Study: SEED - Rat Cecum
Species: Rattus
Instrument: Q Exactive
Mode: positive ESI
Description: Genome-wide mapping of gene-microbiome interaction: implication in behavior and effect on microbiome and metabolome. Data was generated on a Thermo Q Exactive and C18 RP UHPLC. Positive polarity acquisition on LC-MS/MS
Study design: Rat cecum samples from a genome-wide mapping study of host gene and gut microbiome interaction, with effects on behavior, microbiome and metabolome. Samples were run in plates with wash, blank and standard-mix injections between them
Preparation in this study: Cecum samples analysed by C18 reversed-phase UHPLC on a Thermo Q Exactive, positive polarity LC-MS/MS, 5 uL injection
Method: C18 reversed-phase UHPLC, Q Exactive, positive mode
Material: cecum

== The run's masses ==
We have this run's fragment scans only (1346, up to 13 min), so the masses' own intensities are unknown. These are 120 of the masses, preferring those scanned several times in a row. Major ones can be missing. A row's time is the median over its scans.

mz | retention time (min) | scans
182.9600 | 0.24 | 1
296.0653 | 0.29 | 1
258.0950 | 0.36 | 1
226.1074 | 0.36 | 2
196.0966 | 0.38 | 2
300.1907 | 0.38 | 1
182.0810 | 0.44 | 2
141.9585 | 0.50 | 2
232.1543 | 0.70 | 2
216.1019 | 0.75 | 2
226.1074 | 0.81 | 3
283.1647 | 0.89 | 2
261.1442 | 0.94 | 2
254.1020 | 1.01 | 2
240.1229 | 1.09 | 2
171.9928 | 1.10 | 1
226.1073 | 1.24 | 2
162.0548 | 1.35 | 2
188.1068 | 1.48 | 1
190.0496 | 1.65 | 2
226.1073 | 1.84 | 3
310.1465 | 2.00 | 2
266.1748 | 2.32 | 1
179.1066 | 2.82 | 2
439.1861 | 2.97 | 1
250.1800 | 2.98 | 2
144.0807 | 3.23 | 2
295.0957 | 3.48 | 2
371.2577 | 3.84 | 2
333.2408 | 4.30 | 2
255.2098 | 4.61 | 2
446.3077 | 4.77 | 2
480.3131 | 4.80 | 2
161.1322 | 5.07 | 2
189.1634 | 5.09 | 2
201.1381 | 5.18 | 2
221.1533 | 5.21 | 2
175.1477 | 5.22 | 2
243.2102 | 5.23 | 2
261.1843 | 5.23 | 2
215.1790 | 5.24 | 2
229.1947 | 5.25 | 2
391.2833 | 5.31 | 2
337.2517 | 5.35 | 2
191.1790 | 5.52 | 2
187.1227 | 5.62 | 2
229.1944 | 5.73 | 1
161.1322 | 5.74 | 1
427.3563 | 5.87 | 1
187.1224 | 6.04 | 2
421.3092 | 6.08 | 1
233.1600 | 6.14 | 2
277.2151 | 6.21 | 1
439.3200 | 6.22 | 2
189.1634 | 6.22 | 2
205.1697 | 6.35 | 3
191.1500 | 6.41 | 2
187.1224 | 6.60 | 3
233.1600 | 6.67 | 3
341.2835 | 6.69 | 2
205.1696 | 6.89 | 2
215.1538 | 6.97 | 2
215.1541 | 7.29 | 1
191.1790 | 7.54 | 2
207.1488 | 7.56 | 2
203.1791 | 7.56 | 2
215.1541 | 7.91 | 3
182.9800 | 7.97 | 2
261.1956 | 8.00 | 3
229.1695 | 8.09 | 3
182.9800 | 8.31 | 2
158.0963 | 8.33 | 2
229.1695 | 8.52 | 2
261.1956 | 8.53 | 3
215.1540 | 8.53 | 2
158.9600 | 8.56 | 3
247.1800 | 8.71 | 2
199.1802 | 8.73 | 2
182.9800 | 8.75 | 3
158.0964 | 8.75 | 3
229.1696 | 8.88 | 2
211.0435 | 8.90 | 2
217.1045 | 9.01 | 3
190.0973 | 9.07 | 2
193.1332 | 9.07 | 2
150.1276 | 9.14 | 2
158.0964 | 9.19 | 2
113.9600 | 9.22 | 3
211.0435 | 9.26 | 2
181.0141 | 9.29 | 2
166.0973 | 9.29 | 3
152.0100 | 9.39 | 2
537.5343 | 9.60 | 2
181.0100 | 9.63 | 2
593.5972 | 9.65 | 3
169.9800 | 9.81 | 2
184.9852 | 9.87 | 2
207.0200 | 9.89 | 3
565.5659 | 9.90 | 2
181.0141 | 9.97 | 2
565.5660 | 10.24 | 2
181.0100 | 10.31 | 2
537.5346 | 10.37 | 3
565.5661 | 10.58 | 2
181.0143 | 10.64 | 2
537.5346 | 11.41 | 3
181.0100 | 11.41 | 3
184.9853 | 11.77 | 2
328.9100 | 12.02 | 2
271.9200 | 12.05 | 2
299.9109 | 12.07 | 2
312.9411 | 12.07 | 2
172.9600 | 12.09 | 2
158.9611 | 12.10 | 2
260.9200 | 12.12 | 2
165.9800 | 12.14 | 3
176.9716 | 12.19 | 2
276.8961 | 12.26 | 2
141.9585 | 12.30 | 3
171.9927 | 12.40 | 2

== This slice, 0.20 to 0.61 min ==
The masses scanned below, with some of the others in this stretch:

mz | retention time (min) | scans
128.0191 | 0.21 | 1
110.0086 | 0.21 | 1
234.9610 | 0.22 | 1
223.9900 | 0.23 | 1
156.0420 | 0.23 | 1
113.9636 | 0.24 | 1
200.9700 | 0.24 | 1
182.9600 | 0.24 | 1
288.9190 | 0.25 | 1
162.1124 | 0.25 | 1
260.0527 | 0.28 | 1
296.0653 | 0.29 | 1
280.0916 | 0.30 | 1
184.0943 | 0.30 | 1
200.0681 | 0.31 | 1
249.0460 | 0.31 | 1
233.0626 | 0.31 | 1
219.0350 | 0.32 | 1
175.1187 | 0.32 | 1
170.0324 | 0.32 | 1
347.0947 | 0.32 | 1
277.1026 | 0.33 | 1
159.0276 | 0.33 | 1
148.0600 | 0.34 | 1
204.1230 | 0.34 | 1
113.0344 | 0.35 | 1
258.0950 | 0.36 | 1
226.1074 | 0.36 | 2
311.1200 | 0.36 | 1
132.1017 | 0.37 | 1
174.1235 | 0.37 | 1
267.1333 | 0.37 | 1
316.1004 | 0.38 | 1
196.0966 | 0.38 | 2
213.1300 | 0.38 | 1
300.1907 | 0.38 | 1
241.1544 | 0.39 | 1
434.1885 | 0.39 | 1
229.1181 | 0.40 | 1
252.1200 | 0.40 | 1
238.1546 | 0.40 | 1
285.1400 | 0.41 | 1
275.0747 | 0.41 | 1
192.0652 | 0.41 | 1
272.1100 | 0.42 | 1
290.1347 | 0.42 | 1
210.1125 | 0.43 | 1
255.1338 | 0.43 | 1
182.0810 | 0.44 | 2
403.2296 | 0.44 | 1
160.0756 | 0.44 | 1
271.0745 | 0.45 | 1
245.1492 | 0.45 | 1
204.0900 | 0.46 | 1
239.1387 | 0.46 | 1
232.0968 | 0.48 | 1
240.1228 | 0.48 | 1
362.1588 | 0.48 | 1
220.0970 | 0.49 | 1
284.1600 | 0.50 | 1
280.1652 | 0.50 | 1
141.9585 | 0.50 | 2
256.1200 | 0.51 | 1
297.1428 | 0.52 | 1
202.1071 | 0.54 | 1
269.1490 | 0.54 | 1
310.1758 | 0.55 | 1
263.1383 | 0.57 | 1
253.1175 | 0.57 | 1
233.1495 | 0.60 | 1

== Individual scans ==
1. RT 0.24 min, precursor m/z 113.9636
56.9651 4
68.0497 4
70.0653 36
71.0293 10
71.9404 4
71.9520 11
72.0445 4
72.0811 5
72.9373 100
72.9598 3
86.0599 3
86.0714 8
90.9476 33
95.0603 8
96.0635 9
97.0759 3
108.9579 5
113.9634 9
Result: Reads as iron adduct ion (FeC2H4NO+).

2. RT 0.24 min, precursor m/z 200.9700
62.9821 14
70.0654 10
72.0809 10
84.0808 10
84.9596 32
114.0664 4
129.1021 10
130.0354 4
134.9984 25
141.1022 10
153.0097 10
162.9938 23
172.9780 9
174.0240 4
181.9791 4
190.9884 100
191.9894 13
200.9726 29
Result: Unassigned.

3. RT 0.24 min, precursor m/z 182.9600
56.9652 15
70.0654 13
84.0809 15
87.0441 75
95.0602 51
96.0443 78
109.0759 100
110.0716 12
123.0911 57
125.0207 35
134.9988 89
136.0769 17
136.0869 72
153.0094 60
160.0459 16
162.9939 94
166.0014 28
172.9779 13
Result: Not annotated.

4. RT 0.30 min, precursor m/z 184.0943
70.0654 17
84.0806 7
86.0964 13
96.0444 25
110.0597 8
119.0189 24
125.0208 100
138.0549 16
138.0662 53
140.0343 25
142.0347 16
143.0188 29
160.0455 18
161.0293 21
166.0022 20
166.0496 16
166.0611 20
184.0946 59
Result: Tentatively Carnitine, C[N+](C)(C)CC(O)CC(=O)O (C7H15NO3, [M+Na]+).

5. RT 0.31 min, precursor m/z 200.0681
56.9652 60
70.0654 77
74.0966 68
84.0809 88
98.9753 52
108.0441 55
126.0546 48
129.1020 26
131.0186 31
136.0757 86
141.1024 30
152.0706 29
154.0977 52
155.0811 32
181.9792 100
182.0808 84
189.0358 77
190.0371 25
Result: Comes out with scan 4, and together they fit one molecule, C7H15NO3, as [M+Na]+ there and [M+K]+ here. So this ion is probably C7H15KNO3+.

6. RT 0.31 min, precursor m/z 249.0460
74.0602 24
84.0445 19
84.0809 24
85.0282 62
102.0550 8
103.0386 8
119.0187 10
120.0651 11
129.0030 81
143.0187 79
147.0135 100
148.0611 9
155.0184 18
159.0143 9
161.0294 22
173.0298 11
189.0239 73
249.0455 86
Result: Mass differences fit C2H4O2 to 189.0239. Fragments with one fitting formula: 103.0386 C4H7O3+.

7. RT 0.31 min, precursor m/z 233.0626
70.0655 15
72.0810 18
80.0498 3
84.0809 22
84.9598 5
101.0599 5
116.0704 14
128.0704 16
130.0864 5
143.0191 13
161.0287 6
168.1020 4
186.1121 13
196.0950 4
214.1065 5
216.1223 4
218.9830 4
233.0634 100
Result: Fragments with one fitting formula: 128.0704 C6H10NO2+, 101.0599 C5H9O2+.

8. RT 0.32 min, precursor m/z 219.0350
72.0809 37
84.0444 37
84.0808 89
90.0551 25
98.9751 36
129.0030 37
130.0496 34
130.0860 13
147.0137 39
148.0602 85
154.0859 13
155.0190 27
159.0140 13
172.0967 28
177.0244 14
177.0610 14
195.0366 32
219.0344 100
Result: Mass differences fit C2H2O to 177.0244, C2H4O2 to 159.0140, CH2O2 + H2O to 155.0190.

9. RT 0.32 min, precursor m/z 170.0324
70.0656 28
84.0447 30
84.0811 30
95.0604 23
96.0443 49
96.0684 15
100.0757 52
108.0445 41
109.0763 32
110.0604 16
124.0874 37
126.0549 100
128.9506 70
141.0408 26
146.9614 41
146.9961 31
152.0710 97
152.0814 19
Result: Reads as inorganic or metal-containing ion. This scan alone may not settle the call.

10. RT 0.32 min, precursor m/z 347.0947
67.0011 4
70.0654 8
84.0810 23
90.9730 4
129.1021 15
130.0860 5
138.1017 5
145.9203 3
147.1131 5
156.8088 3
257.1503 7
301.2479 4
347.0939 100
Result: Fragments with one fitting formula: 130.0860 C6H12NO2+, 129.1021 C6H13N2O+, 84.0810 C5H10N+, 70.0654 C4H8N+. Possible markers: 84.0810 (lysine or pipecolate immonium), 70.0654 (proline immonium).

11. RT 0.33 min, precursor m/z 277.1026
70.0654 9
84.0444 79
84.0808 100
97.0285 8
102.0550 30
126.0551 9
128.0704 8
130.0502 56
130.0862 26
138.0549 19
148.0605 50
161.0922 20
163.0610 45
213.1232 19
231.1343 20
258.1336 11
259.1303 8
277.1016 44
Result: Peaks explained: 148.0605 C5H10NO4+, 130.0862 C6H12NO2+, 130.0502 C5H8NO3+, 102.0550 C4H8NO2+, 84.0808 C5H10N+, 84.0444 C4H6NO+. Tentatively .gamma.-Glutamyl-L-glutamic Acid, NC(CCC(=O)NC(CCC(=O)O)C(=O)O)C(=O)O (C10H16N2O7, [M+H]+). Likely class: Carboxylic acids and derivatives.
Chance of each structure for C10H16N2O7 [M+H]+:
  .gamma.-Glutamyl-L-glutamic Acid, NC(CCC(=O)NC(CCC(=O)O)C(=O)O)C(=O)O 53%
  Glu-glu, NC(CCC(=O)O)C(=O)NC(CCC(=O)O)C(=O)O 9%
  other 38%

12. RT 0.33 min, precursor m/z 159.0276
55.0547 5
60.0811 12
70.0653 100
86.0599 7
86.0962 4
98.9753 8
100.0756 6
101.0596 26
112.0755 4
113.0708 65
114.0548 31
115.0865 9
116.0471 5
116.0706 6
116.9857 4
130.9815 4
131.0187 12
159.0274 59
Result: Fragments with one fitting formula: 55.0547 C4H7+.

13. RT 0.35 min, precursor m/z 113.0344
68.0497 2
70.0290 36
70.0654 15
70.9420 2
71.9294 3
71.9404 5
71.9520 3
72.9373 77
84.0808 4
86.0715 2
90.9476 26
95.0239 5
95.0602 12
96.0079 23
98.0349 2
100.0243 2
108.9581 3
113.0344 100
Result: [M+H]+ of C4H4N2O2, probably Uracil, O=c1cc[nH]c(=O)[nH]1.

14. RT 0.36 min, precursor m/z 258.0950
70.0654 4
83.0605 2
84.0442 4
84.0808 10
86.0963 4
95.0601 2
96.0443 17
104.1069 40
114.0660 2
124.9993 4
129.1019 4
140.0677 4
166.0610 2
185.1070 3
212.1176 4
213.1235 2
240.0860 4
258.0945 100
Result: Best ion formula, uncertain: C9H17NNaO6+. Another ion of the same compound would help confirm this.

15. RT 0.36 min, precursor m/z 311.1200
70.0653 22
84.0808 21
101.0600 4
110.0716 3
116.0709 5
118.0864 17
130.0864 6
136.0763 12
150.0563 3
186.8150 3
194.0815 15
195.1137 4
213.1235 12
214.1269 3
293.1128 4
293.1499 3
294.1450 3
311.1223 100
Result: Fragments with one fitting formula: 136.0763 C8H10NO+, 130.0864 C6H12NO2+, 118.0864 C5H12NO2+, 84.0808 C5H10N+, 70.0653 C4H8N+. Possible markers: 136.0763 (tyrosine immonium), 84.0808 (lysine or pipecolate immonium), 70.0653 (proline immonium).

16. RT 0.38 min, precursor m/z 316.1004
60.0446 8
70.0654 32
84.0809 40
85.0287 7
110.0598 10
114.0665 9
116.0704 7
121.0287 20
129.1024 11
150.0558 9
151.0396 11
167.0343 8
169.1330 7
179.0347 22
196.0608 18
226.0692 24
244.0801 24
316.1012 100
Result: Assigned ions: 226.0692 C8H13NNaO5+, 179.0347 C9H7O4+, 84.0809 C5H10N+, 70.0654 C4H8N+. Tentatively N-Acetylmuramic Acid, CC(=O)NC1C(O)OC(CO)C(O)C1OC(C)C(=O)O or a related isomer (C11H19NO8, [M+Na]+).
Chance of each structure for C11H19NO8 [M+Na]+:
  N-Acetylmuramic Acid, CC(=O)NC1C(O)OC(CO)C(O)C1OC(C)C(=O)O 50%
  other 50%

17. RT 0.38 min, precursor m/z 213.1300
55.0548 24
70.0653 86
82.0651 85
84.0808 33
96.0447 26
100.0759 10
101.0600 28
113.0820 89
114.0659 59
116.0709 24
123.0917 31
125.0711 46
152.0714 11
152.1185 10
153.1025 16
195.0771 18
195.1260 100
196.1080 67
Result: Fragments with one fitting formula: 55.0548 C4H7+.

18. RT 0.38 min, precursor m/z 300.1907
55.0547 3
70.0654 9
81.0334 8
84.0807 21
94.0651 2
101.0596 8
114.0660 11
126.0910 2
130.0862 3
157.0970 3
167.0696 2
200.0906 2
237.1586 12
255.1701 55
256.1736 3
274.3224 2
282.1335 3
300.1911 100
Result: Candidate ion formulas, none certain: C14H26N3O4+ 0.23. Mass differences fit CH3NO to 255.1701. Fragments with one fitting formula: 114.0660 C4H8N3O+, 101.0596 C5H9O2+, 84.0807 C5H10N+, 81.0334 C5H5O+, 70.0654 C4H8N+. Possible markers: 84.0807 (lysine or pipecolate immonium), 70.0654 (proline immonium).

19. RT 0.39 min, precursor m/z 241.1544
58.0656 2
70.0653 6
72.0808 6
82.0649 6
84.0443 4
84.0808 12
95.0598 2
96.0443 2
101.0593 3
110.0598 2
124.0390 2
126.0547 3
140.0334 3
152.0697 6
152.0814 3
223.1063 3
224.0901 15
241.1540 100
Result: Best ion formula, uncertain: C12H21N2O3+. This scan alone may not settle the call.

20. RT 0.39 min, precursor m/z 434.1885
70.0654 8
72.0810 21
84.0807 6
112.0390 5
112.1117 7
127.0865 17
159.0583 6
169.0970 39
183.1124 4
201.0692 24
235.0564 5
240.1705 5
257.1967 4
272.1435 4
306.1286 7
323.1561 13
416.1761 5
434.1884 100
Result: Ion C17H32N5O4S2+, likely [M+H]+ of C17H31N5O4S2; structure open. Likely class: Carboxylic acids and derivatives.

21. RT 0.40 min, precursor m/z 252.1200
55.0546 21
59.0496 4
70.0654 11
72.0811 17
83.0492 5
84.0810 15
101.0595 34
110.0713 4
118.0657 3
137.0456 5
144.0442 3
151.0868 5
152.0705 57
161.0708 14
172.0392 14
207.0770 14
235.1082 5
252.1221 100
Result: Fragment formulas: 152.0705 C8H10NO2+, 101.0595 C5H9O2+, 55.0546 C4H7+. Ion C13H18NO4+, likely [M+H]+ of C13H17NO4; structure open.

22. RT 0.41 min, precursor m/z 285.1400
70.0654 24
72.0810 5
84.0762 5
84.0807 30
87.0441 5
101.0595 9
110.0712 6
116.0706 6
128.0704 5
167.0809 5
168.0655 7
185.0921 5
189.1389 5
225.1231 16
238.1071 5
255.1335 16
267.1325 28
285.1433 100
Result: Fragments with one fitting formula: 128.0704 C6H10NO2+, 101.0595 C5H9O2+, 84.0807 C5H10N+, 72.0810 C4H10N+, 70.0654 C4H8N+. Possible markers: 84.0807 (lysine or pipecolate immonium), 70.0654 (proline immonium).

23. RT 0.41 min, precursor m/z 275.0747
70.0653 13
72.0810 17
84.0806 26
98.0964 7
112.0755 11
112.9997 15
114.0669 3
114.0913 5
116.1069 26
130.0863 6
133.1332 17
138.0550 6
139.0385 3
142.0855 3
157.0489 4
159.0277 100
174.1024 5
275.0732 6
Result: Fragments: 159.0277 C5H4N4NaO+, 84.0806 C5H10N+, 72.0810 C4H10N+. Tentatively Deoxyinosine, O=c1[nH]cnc2c1ncn2C1CC(O)C(CO)O1 (C10H12N4O4, [M+Na]+).
Chance of each structure for C10H12N4O4 [M+Na]+:
  Deoxyinosine, O=c1[nH]cnc2c1ncn2C1CC(O)C(CO)O1 58%
  other 42%

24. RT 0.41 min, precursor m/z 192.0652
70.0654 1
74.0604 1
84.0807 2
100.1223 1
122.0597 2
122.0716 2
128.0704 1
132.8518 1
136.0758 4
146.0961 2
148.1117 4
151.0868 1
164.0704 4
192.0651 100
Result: Ion formula C10H10NO3+; adduct and structure open.

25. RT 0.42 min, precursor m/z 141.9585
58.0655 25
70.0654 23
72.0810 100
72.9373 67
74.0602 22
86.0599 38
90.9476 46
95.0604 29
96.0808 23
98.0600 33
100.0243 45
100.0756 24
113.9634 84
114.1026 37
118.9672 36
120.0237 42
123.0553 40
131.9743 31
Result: Reads as iron adduct ion (FeC3H4NO2+). This scan alone may not settle the call.

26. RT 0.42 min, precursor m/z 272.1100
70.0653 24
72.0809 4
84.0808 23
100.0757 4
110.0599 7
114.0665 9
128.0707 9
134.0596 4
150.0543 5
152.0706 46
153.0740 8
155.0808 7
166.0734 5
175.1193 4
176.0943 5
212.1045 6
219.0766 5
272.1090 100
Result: Best ion formula, uncertain: C10H19NNaO6+. Another ion of the same compound would help confirm this.

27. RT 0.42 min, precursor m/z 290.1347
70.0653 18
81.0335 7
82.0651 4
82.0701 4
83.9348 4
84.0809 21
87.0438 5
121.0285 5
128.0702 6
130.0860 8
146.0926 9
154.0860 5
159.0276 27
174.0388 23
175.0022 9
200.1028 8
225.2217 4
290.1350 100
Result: Best ion formula, uncertain: C11H20N3O6+. This scan alone may not settle the call.

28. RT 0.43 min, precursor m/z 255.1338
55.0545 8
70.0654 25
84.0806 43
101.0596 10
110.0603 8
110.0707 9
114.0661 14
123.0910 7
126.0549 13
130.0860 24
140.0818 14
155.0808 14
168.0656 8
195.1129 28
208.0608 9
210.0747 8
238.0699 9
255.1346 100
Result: Ion C12H19N2O4+, likely [M+H]+ of C12H18N2O4; structure open. This scan alone may not settle the call.
Chance of each structure for C12H18N2O4 [M+H]+:
  Pyridosine, Cc1cc(=O)c(O)cn1CCCCC(N)C(=O)O 23%
  other 77%

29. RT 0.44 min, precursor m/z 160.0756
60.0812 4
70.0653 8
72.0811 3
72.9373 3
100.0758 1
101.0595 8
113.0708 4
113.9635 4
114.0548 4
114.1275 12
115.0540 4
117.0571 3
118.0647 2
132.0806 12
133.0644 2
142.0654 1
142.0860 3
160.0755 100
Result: Assigned ions: 132.0806 C9H10N+, 115.0540 C9H7+. Ion C10H10NO+, likely [M+H]+ of C10H9NO; structure open.

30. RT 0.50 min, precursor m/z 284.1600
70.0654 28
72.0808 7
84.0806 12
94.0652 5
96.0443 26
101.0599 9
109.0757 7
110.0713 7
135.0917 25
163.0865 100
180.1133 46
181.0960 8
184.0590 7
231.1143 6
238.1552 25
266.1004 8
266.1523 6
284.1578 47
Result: Ion formula C13H22N3O4+; adduct and structure open.

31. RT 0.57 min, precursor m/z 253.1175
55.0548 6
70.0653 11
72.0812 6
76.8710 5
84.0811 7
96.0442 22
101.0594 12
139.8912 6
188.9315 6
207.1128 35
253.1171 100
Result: Assigned ions: 207.1128 C11H15N2O2+, 101.0594 C5H9O2+, 96.0442 C5H6NO+. Best ion formula, uncertain: C12H17N2O4+.

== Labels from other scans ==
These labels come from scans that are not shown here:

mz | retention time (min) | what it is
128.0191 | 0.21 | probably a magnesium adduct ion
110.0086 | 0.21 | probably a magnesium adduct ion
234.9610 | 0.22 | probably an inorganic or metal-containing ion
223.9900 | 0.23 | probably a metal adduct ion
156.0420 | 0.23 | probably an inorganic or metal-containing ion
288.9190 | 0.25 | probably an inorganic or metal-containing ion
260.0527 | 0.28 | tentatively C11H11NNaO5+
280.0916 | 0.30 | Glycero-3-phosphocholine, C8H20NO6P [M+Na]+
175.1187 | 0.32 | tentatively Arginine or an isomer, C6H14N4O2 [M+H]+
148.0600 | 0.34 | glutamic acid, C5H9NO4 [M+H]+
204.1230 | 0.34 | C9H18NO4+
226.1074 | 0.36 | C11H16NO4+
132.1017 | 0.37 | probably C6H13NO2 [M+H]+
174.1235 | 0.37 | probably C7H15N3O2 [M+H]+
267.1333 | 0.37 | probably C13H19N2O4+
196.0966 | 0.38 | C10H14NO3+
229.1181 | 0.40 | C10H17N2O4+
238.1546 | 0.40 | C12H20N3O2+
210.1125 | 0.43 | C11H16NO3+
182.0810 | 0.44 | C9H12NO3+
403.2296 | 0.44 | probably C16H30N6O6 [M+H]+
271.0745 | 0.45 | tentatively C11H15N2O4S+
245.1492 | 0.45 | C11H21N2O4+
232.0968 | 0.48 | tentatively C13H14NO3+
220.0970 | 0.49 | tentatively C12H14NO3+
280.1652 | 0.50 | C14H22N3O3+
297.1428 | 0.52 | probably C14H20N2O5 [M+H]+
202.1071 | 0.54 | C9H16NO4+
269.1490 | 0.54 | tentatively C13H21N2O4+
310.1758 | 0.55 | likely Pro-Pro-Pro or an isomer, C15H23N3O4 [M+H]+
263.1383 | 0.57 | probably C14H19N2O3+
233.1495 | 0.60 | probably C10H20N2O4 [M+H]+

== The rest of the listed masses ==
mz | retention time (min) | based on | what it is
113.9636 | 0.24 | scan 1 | probably an iron adduct ion
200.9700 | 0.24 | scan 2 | unknown
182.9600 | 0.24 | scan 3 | unknown
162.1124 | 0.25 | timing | probably [M+H]+ of the molecule that gives 184.0943 (tentatively Carnitine)
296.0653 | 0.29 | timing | probably [M+K]+ of the molecule that gives 280.0916 (Glycero-3-phosphocholine)
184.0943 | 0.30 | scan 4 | tentatively Carnitine, C7H15NO3 [M+Na]+
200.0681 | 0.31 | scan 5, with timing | probably [M+K]+ of the molecule that gives 184.0943 (tentatively Carnitine)
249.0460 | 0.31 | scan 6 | unknown
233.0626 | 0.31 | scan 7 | unknown
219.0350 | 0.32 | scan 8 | unknown
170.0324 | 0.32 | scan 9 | probably an inorganic or metal-containing ion
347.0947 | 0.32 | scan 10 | unknown
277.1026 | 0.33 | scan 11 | tentatively .gamma.-Glutamyl-L-glutamic Acid, C10H16N2O7 [M+H]+
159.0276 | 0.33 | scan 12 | unknown
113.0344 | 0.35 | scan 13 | likely Uracil, C4H4N2O2 [M+H]+
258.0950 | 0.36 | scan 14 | tentatively C9H17NNaO6+
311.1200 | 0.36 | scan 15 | unknown
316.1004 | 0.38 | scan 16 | tentatively N-Acetylmuramic Acid or an isomer, C11H19NO8 [M+Na]+
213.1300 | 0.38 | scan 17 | unknown
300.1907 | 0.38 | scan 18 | unknown
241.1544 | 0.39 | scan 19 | tentatively C12H21N2O3+
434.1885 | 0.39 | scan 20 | probably C17H31N5O4S2 [M+H]+
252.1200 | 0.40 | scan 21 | probably C13H17NO4 [M+H]+
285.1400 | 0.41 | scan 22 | unknown
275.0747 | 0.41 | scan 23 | tentatively Deoxyinosine, C10H12N4O4 [M+Na]+
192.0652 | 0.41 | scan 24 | probably C10H10NO3+
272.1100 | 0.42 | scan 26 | tentatively C10H19NNaO6+
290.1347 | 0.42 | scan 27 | tentatively C11H20N3O6+
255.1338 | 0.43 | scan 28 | probably C12H18N2O4 [M+H]+
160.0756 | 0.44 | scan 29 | probably C10H9NO [M+H]+
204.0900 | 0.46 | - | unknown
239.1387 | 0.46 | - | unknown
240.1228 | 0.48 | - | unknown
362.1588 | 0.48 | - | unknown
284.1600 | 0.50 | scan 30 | C13H22N3O4+
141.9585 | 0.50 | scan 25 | probably an iron adduct ion
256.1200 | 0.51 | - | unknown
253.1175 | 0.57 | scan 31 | tentatively C12H17N2O4+

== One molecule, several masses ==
- At 0.30 min, 2 masses probably come from one molecule, Glycero-3-phosphocholine (C8H20NO6P): 280.0916 [M+Na]+ and 296.0653 [M+K]+.
- At 0.30 min, 3 masses probably come from one molecule, tentatively Carnitine (C7H15NO3): 184.0943 [M+Na]+, 162.1124 [M+H]+ and 200.0681 [M+K]+.